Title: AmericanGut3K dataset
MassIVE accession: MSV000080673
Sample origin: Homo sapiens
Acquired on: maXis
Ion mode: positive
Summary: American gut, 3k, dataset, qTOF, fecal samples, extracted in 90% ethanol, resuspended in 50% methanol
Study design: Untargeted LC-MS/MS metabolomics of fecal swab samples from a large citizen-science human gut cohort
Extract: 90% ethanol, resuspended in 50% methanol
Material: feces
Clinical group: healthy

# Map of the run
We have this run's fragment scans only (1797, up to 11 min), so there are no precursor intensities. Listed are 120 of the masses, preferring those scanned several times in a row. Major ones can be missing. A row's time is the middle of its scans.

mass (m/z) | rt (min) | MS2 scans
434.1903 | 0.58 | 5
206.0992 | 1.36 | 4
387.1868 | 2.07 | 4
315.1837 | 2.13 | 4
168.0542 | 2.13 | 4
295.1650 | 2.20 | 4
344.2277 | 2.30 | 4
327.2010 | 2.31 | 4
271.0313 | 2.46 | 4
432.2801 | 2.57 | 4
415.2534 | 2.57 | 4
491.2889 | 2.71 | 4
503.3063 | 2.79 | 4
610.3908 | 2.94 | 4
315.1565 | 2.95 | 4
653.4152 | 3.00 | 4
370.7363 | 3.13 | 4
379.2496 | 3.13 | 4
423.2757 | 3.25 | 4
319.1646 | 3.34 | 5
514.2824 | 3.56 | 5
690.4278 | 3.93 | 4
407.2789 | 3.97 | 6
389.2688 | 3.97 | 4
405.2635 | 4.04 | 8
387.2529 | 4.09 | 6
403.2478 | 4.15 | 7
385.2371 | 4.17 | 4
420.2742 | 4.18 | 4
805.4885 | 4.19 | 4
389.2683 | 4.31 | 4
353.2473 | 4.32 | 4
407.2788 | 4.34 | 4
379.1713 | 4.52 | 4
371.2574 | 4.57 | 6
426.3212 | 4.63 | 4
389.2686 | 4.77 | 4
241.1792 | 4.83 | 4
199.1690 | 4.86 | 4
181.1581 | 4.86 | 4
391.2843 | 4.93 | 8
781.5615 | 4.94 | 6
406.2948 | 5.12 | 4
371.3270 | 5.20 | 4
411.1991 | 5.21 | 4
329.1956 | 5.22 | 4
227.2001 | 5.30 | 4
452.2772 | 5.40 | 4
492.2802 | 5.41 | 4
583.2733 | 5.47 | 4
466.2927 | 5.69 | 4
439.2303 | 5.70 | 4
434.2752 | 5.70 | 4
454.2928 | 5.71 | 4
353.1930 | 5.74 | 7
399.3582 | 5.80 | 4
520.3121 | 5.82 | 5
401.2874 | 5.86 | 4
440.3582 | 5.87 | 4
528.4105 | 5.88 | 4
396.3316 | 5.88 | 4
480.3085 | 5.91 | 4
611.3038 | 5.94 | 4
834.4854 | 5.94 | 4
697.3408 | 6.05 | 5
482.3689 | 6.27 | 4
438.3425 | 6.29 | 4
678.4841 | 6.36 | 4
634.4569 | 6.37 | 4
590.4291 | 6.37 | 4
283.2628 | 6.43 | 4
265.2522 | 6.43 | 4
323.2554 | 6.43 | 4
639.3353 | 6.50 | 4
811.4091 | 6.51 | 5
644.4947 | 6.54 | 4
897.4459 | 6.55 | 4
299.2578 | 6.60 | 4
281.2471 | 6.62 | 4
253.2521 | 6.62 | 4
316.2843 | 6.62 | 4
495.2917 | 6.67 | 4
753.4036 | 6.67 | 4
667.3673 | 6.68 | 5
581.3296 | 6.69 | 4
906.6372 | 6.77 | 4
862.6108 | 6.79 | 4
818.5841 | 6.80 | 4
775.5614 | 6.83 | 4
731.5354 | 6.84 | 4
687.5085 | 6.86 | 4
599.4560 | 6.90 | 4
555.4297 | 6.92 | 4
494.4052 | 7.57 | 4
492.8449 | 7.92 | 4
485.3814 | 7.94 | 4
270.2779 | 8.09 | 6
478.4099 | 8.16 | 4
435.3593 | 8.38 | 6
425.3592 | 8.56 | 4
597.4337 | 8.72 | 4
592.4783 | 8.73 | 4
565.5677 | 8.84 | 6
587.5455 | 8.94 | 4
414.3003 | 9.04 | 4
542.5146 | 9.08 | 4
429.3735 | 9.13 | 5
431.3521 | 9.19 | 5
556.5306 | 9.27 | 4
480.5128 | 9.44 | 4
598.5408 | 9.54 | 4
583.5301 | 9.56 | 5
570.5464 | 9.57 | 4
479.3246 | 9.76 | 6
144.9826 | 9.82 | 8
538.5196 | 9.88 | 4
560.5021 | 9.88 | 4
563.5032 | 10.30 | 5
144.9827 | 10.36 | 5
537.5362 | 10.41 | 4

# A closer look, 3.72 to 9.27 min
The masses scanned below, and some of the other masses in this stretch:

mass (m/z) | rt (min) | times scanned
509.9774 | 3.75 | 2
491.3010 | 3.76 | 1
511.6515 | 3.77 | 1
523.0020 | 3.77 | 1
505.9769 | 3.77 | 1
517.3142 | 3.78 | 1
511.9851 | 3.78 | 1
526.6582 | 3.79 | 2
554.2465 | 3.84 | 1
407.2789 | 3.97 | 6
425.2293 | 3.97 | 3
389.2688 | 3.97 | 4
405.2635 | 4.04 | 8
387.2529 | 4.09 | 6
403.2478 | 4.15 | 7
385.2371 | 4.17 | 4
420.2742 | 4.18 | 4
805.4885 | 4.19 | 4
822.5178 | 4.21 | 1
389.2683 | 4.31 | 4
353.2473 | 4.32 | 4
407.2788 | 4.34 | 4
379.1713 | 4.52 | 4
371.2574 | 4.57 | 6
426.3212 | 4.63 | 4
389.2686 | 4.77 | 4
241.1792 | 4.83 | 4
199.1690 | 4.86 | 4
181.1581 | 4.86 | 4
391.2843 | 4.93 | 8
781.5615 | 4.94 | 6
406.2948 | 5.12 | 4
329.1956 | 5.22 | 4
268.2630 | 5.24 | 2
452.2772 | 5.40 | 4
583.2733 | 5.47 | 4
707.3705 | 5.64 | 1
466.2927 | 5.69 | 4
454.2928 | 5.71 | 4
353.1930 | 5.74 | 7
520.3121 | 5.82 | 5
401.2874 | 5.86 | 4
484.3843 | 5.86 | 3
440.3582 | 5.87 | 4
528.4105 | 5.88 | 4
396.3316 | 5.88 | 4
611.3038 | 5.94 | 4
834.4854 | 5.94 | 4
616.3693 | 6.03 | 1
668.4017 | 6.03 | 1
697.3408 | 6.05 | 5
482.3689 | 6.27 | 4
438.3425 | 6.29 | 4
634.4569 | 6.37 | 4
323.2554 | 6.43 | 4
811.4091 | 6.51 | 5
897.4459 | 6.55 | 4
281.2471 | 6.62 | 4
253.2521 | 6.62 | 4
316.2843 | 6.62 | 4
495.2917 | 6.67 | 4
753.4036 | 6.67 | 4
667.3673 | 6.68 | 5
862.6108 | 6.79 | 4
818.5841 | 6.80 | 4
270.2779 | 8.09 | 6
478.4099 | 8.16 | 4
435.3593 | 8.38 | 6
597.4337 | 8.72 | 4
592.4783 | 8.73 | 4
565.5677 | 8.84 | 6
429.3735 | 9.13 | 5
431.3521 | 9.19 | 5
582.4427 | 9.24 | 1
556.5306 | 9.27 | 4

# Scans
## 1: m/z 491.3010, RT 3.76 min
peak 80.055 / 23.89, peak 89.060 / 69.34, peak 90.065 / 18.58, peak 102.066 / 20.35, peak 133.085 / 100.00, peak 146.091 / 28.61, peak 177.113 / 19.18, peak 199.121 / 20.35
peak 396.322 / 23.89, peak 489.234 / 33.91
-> Tentative composition C28H43O7+. This scan alone may not settle the call. Much of the strong signal is not assigned to this ion.

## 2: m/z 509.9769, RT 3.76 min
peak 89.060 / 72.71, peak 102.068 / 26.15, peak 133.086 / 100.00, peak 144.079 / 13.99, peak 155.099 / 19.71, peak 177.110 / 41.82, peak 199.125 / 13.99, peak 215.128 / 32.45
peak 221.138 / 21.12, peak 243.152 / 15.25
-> By mass alone: 89.060 C4H9O2+. Commonly read as 89.060 (polyethylene glycol unit), though other structures fit. No formula scored well. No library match.

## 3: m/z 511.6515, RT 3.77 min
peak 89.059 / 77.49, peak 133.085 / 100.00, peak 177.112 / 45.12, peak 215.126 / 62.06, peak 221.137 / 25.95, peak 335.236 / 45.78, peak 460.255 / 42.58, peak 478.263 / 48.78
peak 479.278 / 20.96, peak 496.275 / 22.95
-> By mass alone: 89.059 C4H9O2+. Commonly read as 89.059 (polyethylene glycol unit), though other structures fit. No formula scored well. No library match.

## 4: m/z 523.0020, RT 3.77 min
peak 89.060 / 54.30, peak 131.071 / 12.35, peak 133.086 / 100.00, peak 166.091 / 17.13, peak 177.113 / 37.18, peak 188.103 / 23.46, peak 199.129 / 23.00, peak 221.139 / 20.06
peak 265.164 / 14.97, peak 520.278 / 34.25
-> By mass alone: 133.086 C6H13O3+, 89.060 C4H9O2+. Commonly read as 133.086 (polyethylene glycol unit), 89.060 (polyethylene glycol unit), though other structures fit. No formula scored well. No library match.

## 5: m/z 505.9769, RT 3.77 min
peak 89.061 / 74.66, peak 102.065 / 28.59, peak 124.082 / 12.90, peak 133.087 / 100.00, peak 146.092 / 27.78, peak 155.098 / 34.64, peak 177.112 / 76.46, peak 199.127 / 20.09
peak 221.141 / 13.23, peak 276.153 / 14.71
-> By mass alone: 146.092 C5H12N3O2+, 102.065 C3H8N3O+. No formula scored well. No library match.

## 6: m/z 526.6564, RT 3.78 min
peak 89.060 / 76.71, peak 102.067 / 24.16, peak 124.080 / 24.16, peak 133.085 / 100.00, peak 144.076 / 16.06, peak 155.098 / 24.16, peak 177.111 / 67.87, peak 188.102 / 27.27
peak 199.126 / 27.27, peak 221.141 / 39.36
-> By mass alone: 144.076 C5H10N3O2+, 89.060 C4H9O2+. Commonly read as 89.060 (polyethylene glycol unit), though other structures fit. No formula scored well. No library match.

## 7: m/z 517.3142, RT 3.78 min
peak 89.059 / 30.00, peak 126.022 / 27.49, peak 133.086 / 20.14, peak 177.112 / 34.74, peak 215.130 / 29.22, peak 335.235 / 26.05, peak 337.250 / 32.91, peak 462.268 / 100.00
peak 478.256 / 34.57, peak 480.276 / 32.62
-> Tentative composition C30H45O7+. Much of the strong signal is not assigned to this ion.

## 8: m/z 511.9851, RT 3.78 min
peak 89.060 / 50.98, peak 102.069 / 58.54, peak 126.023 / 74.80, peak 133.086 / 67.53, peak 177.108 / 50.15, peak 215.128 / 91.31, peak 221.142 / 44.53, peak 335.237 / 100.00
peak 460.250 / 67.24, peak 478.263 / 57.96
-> By mass alone: 133.086 C6H13O3+, 89.060 C4H9O2+. Commonly read as 133.086 (polyethylene glycol unit), 89.060 (polyethylene glycol unit), though other structures fit. No formula scored well. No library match.

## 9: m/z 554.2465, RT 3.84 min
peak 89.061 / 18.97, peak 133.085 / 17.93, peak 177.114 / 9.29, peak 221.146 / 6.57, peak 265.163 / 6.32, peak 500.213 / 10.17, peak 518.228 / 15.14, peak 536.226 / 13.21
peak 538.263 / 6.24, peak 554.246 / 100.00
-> Tentative composition C30H34F2N3O5+. This scan alone may not settle the call.

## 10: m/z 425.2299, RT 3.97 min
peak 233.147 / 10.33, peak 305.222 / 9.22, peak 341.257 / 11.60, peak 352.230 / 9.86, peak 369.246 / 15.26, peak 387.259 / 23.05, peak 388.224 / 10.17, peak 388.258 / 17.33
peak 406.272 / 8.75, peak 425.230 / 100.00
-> Ion formula C24H34NaO5+; adduct and structure open. Another ion of the same compound would help confirm this.

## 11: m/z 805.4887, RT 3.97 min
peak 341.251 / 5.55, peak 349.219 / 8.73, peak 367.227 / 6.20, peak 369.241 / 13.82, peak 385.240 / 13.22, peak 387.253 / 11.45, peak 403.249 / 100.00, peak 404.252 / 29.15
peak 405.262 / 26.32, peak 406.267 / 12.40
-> Tentative composition C48H69O10+. Another ion of the same compound would help confirm this. Estimated probability 0.53.
Peak formulas, by exact mass: 367.227 C24H31O3+ | 369.241 C24H33O3+ | 387.253 C24H35O4+ | 403.249 C24H35O5+ | 405.262 C24H37O5+

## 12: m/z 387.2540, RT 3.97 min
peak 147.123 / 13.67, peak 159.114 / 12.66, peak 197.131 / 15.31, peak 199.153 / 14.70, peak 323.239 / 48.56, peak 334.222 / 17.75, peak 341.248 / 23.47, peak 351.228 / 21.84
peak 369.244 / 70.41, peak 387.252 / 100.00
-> Ion formula C24H35O4+; adduct and structure open. This scan alone may not settle the call.

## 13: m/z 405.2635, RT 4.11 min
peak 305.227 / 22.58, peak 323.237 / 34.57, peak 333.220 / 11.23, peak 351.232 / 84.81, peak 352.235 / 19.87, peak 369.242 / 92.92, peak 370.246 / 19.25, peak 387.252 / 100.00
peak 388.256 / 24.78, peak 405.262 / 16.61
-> Neutral formula C24H36O5 ([M+H]+); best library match 3a-7,12-diketo-cholanic-acid, SMILES CC(CCC(=O)O)C1CCC2C3C(=O)CC4CC(O)CCC4(C)C3CC(=O)C12C.
Peak formulas, by exact mass: 305.227 C23H29+ | 323.237 C23H31O+ | 333.220 C24H29O+ | 351.232 C24H31O2+ | 369.242 C24H33O3+ | 387.252 C24H35O4+ | 405.262 C24H37O5+ precursor

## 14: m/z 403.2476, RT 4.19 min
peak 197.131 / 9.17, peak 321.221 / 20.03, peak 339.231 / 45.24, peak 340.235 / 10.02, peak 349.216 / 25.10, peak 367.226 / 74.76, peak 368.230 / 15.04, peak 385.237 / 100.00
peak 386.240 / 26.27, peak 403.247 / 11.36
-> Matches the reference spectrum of Dehydrocholic acid. Formula C24H34O5, ion [M+H]+, structure CC(CCC(=O)O)C1CCC2C3C(=O)CC4CC(=O)CCC4(C)C3CC(=O)C12C.
Peak formulas, by exact mass: 197.131 C15H17+ | 321.221 C23H29O+ | 339.231 C23H31O2+ | 349.216 C24H29O2+ | 367.226 C24H31O3+ | 385.237 C24H33O4+ | 403.247 C24H35O5+ precursor

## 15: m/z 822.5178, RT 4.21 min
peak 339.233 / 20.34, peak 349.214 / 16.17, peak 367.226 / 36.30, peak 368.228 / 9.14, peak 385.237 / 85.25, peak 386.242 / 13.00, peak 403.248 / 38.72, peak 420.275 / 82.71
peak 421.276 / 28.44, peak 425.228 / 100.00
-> Comes out with scan 14, and the two masses fit one molecule, C24H34O5, as [M+H]+ there and [2M+NH4]+ here. The ion is then C48H72NO10+.
Peak formulas, by exact mass: 339.233 C23H31O2+ | 349.214 C24H29O2+ | 367.226 C24H31O3+ | 385.237 C24H33O4+ | 403.248 C24H35O5+ | 420.275 C24H38NO5+

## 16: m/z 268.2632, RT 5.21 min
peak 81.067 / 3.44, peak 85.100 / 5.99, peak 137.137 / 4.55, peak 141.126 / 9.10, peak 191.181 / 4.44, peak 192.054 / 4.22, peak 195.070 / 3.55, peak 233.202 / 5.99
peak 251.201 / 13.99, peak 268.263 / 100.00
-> Tentative composition C17H34NO+. This scan alone may not settle the call.

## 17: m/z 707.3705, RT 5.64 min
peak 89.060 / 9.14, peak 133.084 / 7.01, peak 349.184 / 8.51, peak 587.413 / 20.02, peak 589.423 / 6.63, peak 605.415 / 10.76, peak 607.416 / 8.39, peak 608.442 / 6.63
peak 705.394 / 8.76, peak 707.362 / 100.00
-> By mass alone: 89.060 C4H9O2+. Commonly read as 89.060 (polyethylene glycol unit), though other structures fit. No formula scored well. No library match.

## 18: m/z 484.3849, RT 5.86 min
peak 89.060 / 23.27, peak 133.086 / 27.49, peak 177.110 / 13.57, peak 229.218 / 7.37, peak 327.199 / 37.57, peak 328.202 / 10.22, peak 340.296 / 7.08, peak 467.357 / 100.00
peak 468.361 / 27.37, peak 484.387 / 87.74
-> Losses from the precursor: NH3 to 467.357. By mass alone: 89.060 C4H9O2+. Commonly read as 89.060 (polyethylene glycol unit), though other structures fit. No formula scored well. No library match.

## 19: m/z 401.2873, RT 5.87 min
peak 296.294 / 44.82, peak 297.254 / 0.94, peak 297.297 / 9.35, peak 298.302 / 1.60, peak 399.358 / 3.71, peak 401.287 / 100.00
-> Ion formula C20H42NaO6+; adduct and structure open. Another ion of the same compound would help confirm this.

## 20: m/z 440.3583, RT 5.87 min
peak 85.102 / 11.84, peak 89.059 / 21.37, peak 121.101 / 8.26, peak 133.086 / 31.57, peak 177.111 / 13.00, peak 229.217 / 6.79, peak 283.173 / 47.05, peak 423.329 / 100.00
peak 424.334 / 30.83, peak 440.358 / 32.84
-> [M+NH4]+ of C22H46O7; a weak lead is CCCCCCCCCCOCCOCCOCCOCCOCCOCCO or something close to it. Estimated probability 0.61.
Peak formulas, by exact mass: 85.102 C6H13+ | 89.059 C4H9O2+ | 121.101 C9H13+ | 133.086 C6H13O3+ | 177.111 C8H17O4+ | 229.217 C14H29O2+ | 283.173 C12H27O7+ | 423.329 C22H47O7+ | 440.358 C22H50NO7+ precursor

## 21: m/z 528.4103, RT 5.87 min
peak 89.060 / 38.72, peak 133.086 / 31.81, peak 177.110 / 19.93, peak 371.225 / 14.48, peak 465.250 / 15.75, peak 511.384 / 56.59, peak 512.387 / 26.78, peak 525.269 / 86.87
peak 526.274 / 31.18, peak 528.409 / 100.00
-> Ion C26H58NO9+, likely [M+NH4]+ of C26H54O9; structure open.

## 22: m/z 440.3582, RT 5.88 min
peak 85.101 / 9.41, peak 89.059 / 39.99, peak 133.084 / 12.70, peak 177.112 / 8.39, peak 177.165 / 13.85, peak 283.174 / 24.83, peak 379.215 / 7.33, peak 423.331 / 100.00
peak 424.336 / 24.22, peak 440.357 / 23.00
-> Ion C22H50NO7+, likely [M+NH4]+ of C22H46O7; structure open. This scan alone may not settle the call. Estimated probability 0.92.
Structure candidates for C22H46O7 [M+NH4]+, most likely first: CCCCCCCCCCOCCOCCOCCOCCOCCOCCO: 0.37 | CCCCCCCCC(C)OCCOCCOCCOCCOCCOCCO (in silico): 0.04 | CCCCCC(CCC)COCCOCCOCCOCCOCCOCCO: 0.04 | something else: 0.55
Peak formulas, by exact mass: 85.101 C6H13+ | 89.059 C4H9O2+ | 177.112 C8H17O4+ | 283.174 C12H27O7+ | 423.331 C22H47O7+ | 440.357 C22H50NO7+ precursor

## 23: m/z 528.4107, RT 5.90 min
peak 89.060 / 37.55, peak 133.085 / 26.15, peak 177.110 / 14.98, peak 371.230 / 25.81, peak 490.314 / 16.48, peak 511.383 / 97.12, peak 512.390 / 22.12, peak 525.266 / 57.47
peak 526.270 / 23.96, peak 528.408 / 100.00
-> Tentative composition C26H58NO9+. This scan alone may not settle the call.

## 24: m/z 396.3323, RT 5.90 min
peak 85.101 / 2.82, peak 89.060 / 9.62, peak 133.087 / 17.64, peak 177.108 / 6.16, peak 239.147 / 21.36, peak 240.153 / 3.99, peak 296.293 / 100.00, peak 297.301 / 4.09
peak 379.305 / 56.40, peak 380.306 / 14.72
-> Ion formula C20H46NO6+; adduct and structure open. Estimated probability 0.93. Class: Organooxygen compounds. This scan alone may not settle the call.
Peak formulas, by exact mass: 89.060 C4H9O2+ | 296.293 C19H38NO+ | 379.305 C20H43O6+

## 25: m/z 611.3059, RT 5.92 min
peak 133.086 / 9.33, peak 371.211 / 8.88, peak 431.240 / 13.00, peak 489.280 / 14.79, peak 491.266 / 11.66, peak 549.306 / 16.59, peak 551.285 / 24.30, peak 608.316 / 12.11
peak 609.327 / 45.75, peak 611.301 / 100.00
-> Tentative composition C29H48NaO12+. This scan alone may not settle the call.

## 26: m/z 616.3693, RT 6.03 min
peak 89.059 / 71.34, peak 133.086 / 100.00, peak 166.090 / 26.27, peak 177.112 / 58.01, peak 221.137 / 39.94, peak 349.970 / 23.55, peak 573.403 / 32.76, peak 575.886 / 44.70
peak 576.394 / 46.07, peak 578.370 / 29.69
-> By mass alone: 133.086 C6H13O3+, 89.059 C4H9O2+. Commonly read as 133.086 (polyethylene glycol unit), 89.059 (polyethylene glycol unit), though other structures fit. No formula scored well. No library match.

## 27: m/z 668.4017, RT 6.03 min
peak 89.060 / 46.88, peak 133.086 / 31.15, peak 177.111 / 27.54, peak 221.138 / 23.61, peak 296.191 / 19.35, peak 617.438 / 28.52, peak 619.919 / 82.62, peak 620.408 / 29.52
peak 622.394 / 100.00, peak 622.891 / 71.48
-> Losses from the precursor: CH2O2 to 622.394. By mass alone: 133.086 C6H13O3+, 89.060 C4H9O2+. Commonly read as 133.086 (polyethylene glycol unit), 89.060 (polyethylene glycol unit), though other structures fit. No formula scored well. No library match.

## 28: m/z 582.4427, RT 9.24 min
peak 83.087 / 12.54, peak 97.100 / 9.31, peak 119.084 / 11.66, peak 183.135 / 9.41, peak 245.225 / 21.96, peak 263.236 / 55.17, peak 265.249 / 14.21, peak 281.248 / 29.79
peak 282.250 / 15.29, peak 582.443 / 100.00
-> By mass alone: 97.100 C7H13+. No formula scored well. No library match.

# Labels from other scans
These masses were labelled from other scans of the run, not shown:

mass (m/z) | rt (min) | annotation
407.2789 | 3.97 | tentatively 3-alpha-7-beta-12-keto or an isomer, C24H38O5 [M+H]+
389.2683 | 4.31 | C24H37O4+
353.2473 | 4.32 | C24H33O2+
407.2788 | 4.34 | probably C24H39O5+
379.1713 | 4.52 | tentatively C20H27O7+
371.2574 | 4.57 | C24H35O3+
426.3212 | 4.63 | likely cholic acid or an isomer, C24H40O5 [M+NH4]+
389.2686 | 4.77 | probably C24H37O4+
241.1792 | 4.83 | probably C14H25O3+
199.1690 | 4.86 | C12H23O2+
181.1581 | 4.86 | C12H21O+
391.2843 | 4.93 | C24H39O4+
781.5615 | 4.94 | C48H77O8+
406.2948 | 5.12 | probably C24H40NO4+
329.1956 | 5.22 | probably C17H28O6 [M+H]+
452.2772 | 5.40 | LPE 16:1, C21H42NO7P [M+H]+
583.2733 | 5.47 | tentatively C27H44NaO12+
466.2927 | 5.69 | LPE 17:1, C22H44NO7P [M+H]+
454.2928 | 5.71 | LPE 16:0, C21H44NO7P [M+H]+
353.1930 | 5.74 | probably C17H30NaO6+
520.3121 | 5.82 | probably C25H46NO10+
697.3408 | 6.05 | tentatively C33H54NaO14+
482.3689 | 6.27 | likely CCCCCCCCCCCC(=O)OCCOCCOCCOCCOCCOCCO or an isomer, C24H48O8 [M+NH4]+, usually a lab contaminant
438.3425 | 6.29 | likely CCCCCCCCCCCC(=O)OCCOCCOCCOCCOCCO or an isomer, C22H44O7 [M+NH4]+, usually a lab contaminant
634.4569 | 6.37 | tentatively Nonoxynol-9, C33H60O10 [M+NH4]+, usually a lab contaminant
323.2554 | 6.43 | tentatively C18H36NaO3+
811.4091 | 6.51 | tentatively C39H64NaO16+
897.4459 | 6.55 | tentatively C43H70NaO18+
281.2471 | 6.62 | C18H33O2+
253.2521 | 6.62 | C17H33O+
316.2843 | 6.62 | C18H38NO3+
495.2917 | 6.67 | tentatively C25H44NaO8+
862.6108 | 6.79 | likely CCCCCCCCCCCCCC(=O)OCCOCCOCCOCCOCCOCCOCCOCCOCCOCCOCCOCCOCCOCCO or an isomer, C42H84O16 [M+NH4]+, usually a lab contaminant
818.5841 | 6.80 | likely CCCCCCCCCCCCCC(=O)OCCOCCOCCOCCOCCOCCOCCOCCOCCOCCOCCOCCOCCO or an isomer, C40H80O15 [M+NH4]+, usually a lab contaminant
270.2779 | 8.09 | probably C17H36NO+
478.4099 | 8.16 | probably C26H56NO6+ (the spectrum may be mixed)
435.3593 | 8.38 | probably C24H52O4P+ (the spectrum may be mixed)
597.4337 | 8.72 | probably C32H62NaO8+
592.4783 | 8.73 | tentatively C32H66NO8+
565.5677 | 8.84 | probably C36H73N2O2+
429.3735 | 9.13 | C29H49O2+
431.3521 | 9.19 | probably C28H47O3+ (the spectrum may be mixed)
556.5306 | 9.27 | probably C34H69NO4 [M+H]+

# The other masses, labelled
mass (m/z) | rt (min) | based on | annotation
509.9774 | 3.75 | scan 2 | no label
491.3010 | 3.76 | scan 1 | tentatively C28H43O7+ (the spectrum may be mixed)
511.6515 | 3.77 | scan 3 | no label
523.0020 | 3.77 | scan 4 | no label
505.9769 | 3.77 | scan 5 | no label
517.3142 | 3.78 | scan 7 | tentatively C30H45O7+ (the spectrum may be mixed)
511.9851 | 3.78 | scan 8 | no label
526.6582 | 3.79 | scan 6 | no label
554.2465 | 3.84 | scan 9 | tentatively C30H34F2N3O5+
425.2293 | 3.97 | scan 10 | probably C24H34NaO5+
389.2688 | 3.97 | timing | probably [M+H-H2O]+ of the molecule that gives 407.2789 (tentatively 3-alpha-7-beta-12-keto or an isomer)
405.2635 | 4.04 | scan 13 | putatively 3a-7,12-diketo-cholanic-acid, C24H36O5 [M+H]+
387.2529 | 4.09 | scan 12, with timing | probably [M+H-H2O]+ of the molecule that gives 405.2635 (putatively 3a-7,12-diketo-cholanic-acid)
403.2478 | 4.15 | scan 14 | putatively Dehydrocholic acid, C24H34O5 [M+H]+
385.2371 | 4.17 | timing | probably [M+H-H2O]+ of the molecule that gives 403.2478 (putatively Dehydrocholic acid)
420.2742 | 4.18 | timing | probably [M+NH4]+ of the molecule that gives 403.2478 (putatively Dehydrocholic acid)
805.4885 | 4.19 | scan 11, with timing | probably [2M+H]+ of the molecule that gives 403.2478 (putatively Dehydrocholic acid)
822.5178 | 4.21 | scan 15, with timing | probably [2M+NH4]+ of the molecule that gives 403.2478 (putatively Dehydrocholic acid)
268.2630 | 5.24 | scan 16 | tentatively C17H34NO+
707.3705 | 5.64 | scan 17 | no label
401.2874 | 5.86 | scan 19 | probably C20H42NaO6+
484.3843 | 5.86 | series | likely a PEG-type polymer or detergent, in a series with steps of C2H4O
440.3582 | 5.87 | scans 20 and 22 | tentatively CCCCCCCCCCOCCOCCOCCOCCOCCOCCO or an isomer, C22H46O7 [M+NH4]+, usually a lab contaminant
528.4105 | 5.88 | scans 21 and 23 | probably C26H54O9 [M+NH4]+, in a PEG-type series, so probably a contaminant
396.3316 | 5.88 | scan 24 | probably C20H46NO6+, in a PEG-type series, so probably a contaminant
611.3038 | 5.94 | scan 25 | tentatively C29H48NaO12+
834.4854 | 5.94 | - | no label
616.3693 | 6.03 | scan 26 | no label
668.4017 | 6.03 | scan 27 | no label
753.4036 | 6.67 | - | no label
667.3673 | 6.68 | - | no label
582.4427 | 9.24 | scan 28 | no label

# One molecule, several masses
- At 3.97 min, 2 masses probably come from one molecule, tentatively 3-alpha-7-beta-12-keto or an isomer (C24H38O5): 407.2789 [M+H]+ and 389.2688 [M+H-H2O]+.
- At 4.04 min, 2 masses probably come from one molecule, putatively 3a-7,12-diketo-cholanic-acid (C24H36O5): 405.2635 [M+H]+ and 387.2529 [M+H-H2O]+.
- At 4.15 min, 5 masses probably come from one molecule, putatively Dehydrocholic acid (C24H34O5): 403.2478 [M+H]+, 420.2742 [M+NH4]+, 385.2371 [M+H-H2O]+, 805.4885 [2M+H]+ and 822.5178 [2M+NH4]+.